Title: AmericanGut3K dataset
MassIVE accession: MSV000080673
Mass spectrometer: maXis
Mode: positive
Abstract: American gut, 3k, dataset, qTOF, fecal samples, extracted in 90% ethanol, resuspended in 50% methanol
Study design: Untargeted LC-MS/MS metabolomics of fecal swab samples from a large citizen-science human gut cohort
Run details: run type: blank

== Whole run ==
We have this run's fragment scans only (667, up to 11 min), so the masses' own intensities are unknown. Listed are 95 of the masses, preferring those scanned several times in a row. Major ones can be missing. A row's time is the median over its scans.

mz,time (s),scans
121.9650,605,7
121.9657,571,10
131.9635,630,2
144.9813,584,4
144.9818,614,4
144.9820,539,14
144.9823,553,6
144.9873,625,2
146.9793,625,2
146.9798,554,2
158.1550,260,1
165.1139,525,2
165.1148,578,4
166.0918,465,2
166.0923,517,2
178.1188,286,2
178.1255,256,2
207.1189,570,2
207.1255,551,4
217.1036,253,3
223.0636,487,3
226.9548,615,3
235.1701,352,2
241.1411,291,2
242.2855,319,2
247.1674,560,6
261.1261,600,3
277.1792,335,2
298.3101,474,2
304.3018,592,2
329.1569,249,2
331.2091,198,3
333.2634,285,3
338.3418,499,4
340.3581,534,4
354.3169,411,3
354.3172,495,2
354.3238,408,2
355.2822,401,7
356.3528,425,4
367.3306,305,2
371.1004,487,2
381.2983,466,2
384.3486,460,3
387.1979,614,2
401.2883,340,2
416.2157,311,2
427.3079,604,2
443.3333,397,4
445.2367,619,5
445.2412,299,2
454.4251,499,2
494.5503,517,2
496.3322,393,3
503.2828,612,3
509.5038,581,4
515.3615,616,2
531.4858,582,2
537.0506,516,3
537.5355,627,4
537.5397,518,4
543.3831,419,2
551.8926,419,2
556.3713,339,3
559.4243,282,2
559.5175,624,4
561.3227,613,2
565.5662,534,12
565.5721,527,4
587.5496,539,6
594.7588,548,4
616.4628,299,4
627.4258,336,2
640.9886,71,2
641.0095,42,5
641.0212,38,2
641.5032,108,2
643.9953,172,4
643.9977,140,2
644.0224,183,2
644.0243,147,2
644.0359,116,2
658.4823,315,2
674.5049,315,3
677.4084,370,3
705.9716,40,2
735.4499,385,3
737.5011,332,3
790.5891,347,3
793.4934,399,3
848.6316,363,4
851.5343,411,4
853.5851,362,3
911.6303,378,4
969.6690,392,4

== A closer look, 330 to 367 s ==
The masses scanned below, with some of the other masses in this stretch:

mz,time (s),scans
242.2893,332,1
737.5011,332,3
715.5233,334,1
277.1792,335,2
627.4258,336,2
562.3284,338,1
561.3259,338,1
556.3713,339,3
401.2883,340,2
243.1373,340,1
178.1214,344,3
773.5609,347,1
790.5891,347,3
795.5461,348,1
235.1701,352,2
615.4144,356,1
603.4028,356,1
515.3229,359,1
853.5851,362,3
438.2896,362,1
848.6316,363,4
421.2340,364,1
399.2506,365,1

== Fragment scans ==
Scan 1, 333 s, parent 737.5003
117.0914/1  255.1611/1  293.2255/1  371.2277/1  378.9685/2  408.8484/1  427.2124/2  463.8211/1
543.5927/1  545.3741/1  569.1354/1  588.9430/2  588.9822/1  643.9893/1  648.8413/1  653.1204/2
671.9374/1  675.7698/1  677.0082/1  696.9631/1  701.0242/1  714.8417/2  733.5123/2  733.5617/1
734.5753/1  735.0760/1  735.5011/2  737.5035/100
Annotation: The ion is C36H74NaO13+. This ion alone may not settle the call.

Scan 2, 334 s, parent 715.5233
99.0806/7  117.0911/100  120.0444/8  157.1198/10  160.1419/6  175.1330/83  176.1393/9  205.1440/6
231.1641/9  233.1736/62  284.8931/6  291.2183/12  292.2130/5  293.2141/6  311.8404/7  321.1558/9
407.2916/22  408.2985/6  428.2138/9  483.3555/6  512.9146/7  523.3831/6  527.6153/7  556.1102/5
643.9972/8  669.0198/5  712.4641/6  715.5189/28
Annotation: Likely PPG (12), CC(O)COC(C)COC(C)COC(C)COC(C)COC(C)COC(C)COC(C)COC(C)COC(C)COC(C)COC(C)CO (C36H74O13, [M+H]+). (p = 0.83). Likely class: Organooxygen compounds.
Structure candidates for C36H74O13 [M+H]+, most likely first: 0.83 PPG (12), CC(O)COC(C)COC(C)COC(C)COC(C)COC(C)COC(C)COC(C)COC(C)COC(C)COC(C)COC(C)CO; 0.17 something else
Peak assignments: 99.0806 C6H11O+; 117.0911 C6H13O2+; 175.1330 C9H19O3+; 205.1440 C10H21O4+ (piece *COC(C)COC(C)COC(C)CO); 233.1736 C12H25O4+; 321.1558 C14H25O8+; 523.3831 C27H55O9+; 715.5189 precursor

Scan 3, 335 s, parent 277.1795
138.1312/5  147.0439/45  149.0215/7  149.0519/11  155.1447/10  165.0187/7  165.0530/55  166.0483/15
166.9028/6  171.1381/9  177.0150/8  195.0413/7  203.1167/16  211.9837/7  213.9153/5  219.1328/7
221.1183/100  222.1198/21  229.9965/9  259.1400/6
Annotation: The ion is C17H25O3+. This scan alone may not settle the call.

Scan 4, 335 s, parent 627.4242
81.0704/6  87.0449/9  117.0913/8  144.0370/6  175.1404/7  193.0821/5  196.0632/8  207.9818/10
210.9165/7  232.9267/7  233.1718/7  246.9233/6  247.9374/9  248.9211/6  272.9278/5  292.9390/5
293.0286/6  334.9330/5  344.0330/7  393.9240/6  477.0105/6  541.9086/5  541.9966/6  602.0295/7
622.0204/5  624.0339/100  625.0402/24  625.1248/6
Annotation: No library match. No formula scored well. Low-mass fragments fit 117.0913 C6H13O2+, 87.0449 C4H7O2+, 81.0704 C6H9+.

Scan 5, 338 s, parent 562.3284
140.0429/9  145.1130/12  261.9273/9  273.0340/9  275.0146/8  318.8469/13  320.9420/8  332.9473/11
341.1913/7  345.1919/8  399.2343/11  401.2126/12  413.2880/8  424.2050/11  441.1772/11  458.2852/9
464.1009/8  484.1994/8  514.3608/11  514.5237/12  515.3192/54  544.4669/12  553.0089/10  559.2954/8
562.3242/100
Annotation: Tentative composition C26H50NaO11+. The selected precursor is its M+1 isotope peak.

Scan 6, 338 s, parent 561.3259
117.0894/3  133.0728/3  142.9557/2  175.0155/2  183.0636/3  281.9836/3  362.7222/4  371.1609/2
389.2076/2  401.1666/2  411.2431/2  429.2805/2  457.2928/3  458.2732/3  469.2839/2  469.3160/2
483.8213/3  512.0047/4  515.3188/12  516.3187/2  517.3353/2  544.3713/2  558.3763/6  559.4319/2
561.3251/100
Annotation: The ion is C26H50NaO11+. This scan alone may not settle the call.

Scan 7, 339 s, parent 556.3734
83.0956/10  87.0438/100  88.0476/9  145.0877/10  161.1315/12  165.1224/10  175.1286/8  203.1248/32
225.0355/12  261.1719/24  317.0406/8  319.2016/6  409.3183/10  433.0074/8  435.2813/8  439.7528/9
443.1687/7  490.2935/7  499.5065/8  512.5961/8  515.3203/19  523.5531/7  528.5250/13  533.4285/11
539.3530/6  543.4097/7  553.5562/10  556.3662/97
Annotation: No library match. No formula scored well. Low-mass fragments fit 165.1224 C6H17N2O3+, 161.1315 C12H17+, 87.0438 C4H7O2+.

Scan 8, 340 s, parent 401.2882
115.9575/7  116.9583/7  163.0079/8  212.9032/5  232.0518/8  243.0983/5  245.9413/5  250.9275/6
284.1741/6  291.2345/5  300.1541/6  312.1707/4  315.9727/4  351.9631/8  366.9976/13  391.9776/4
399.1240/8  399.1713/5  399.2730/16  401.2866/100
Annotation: The ion is C20H42NaO6+. This ion alone may not settle the call.

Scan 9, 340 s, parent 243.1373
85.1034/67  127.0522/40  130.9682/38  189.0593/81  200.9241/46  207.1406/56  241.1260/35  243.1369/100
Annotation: Tentative composition C14H20NaO2+. This scan alone may not settle the call.

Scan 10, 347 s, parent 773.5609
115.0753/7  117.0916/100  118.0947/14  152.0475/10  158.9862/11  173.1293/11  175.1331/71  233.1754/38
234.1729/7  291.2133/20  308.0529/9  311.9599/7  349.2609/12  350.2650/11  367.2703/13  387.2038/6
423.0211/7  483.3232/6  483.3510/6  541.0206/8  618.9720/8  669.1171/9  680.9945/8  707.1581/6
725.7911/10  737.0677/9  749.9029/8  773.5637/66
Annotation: Tentatively CC(O)COC(C)COC(C)COC(C)COC(C)COC(C)COC(C)COC(C)COC(C)COC(C)COC(C)COC(C)COC(C)CO (C39H80O14, [M+H]+). This scan alone may not settle the call. (p = 0.66).
Structure candidates for C39H80O14 [M+H]+, most likely first: 0.66 CC(O)COC(C)COC(C)COC(C)COC(C)COC(C)COC(C)COC(C)COC(C)COC(C)COC(C)COC(C)COC(C)CO; 0.34 something else
Peak assignments: 115.0753 C6H11O2+; 117.0916 C6H13O2+; 175.1331 C9H19O3+; 233.1754 C12H25O4+; 367.2703 C18H39O7+; 483.3510 C24H51O9+; 773.5637 precursor

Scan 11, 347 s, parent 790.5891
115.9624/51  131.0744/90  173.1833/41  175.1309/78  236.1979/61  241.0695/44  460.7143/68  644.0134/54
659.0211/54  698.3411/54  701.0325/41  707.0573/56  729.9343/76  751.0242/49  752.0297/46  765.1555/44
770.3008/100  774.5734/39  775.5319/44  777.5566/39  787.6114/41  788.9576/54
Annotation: Tentative composition C39H84NO14+. This scan alone may not settle the call. Some main peaks are unassigned, so the spectrum may be mixed.

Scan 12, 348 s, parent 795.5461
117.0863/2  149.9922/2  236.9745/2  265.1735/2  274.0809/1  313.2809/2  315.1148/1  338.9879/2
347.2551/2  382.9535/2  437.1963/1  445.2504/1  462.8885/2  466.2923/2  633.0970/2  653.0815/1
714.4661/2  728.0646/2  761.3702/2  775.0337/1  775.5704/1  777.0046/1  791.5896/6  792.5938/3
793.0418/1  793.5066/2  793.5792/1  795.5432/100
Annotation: Appears at about the same time as scan 10, and the two masses fit one molecule, C39H80O14, as [M+H]+ there and [M+Na]+ here. The ion is then C39H80NaO14+.

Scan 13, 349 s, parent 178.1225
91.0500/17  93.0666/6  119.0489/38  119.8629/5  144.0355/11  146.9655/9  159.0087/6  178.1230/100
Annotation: The ion is C11H16NO+. This scan alone may not settle the call.

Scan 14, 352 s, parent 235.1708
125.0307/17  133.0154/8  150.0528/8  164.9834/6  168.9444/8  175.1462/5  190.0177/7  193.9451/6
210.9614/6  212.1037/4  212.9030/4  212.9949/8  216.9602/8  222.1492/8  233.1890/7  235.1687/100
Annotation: Tentative composition C15H23O2+. This scan alone may not settle the call.

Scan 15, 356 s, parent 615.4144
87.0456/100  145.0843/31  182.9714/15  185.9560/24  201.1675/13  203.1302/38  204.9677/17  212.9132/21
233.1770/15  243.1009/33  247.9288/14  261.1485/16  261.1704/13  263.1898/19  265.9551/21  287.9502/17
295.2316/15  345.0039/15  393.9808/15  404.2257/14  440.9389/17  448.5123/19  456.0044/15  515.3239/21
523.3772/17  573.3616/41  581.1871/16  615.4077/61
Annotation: Tentative composition C33H59O10+. This scan alone may not settle the call.

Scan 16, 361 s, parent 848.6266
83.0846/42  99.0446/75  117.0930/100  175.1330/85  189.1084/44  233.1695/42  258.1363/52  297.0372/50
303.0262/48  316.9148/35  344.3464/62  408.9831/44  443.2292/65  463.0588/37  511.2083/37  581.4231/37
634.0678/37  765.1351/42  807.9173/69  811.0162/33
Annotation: Tentative composition C42H90NO15+. This scan alone may not settle the call.

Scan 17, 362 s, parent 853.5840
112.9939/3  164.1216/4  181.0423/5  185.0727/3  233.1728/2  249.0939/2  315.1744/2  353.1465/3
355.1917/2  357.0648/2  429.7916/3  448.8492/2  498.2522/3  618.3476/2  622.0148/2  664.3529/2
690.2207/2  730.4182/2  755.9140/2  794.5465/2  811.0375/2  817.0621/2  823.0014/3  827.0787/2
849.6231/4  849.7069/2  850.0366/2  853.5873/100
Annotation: Tentative composition C42H86NaO15+. This ion alone may not settle the call.

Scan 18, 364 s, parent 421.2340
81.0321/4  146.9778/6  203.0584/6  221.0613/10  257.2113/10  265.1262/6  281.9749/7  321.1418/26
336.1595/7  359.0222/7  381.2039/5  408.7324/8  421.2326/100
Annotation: C18H39O7P, seen as [M+Na]+; assigned to Tri(butoxyethyl)phosphate, CCCCOCCOP(=O)(OCCOCCCC)OCCOCCCC.

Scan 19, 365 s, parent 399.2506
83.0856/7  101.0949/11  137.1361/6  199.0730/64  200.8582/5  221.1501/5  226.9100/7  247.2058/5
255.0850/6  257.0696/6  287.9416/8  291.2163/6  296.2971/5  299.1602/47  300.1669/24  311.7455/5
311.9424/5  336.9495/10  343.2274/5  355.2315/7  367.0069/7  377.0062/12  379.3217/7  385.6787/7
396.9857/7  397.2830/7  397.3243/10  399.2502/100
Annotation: Comes out with scan 18, and the two masses fit one molecule, C18H39O7P, as [M+Na]+ there and [M+H]+ here. Tentatively Tri(butoxyethyl)phosphate, CCCCOCCOP(=O)(OCCOCCCC)OCCOCCCC (C18H39O7P, [M+H]+). (p = 0.52). Likely class: Organic phosphoric acids and derivatives.
Structure candidates for C18H39O7P [M+H]+, most likely first: 0.69 Tri(butoxyethyl)phosphate, CCCCOCCOP(=O)(OCCOCCCC)OCCOCCCC; 0.06 tris[1-(2-methylpropoxy)ethyl] phosphate, CC(C)COC(C)OP(=O)(OC(C)OCC(C)C)OC(C)OCC(C)C; 0.25 something else
Peak assignments: 83.0856 C6H11+; 101.0949 C6H13O+; 199.0730 C6H16O5P+; 247.2058 C17H27O+; 299.1602 C12H28O6P+; 399.2502 precursor

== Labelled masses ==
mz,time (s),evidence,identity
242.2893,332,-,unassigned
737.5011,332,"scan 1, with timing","probably [M+Na]+ of the molecule that gives 715.5233 (likely PPG (12)), usually a lab contaminant"
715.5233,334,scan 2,"likely PPG (12), C36H74O13 [M+H]+, usually a lab contaminant"
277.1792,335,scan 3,probably C17H25O3+
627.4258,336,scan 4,unassigned
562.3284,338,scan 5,perhaps an isotope peak of C26H50NaO11+
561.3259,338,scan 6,probably C26H50NaO11+
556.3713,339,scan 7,unassigned
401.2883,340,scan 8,probably C20H42NaO6+
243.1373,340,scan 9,tentatively C14H20NaO2+
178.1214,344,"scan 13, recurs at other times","probably C11H16NO+ (perhaps background, or a peak's tail)"
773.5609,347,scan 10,"tentatively CC(O)COC(C)COC(C)COC(C)COC(C)COC(C)COC(C)COC(C)COC(C)COC(C)COC(C)COC(C)COC(C)CO, C39H80O14 [M+H]+, usually a lab contaminant"
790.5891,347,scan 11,tentatively C39H84NO14+ (the spectrum may be mixed)
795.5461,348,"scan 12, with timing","probably [M+Na]+ of the molecule that gives 773.5609 (C39H80O14), usually a lab contaminant"
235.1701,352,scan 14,tentatively C15H23O2+
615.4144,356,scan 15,tentatively C33H59O10+
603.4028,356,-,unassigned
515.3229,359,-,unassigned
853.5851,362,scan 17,tentatively C42H86NaO15+
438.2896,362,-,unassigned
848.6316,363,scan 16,tentatively C42H90NO15+
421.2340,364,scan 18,"likely Tri(butoxyethyl)phosphate, C18H39O7P [M+Na]+, usually a lab contaminant"
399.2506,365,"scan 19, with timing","probably [M+H]+ of the molecule that gives 421.2340 (likely Tri(butoxyethyl)phosphate), usually a lab contaminant"

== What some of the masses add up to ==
- At 334 s, 2 masses probably come from one molecule, likely PPG (12) (C36H74O13), usually a lab contaminant: 715.5233 [M+H]+ and 737.5011 [M+Na]+.
- At 347 s, 2 masses probably come from one molecule, tentatively CC(O)COC(C)COC(C)COC(C)COC(C)COC(C)COC(C)COC(C)COC(C)COC(C)COC(C)COC(C)COC(C)CO (C39H80O14), usually a lab contaminant: 773.5609 [M+H]+ and 795.5461 [M+Na]+.
- At 364 s, 2 masses probably come from one molecule, likely Tri(butoxyethyl)phosphate (C18H39O7P), usually a lab contaminant: 421.2340 [M+Na]+ and 399.2506 [M+H]+.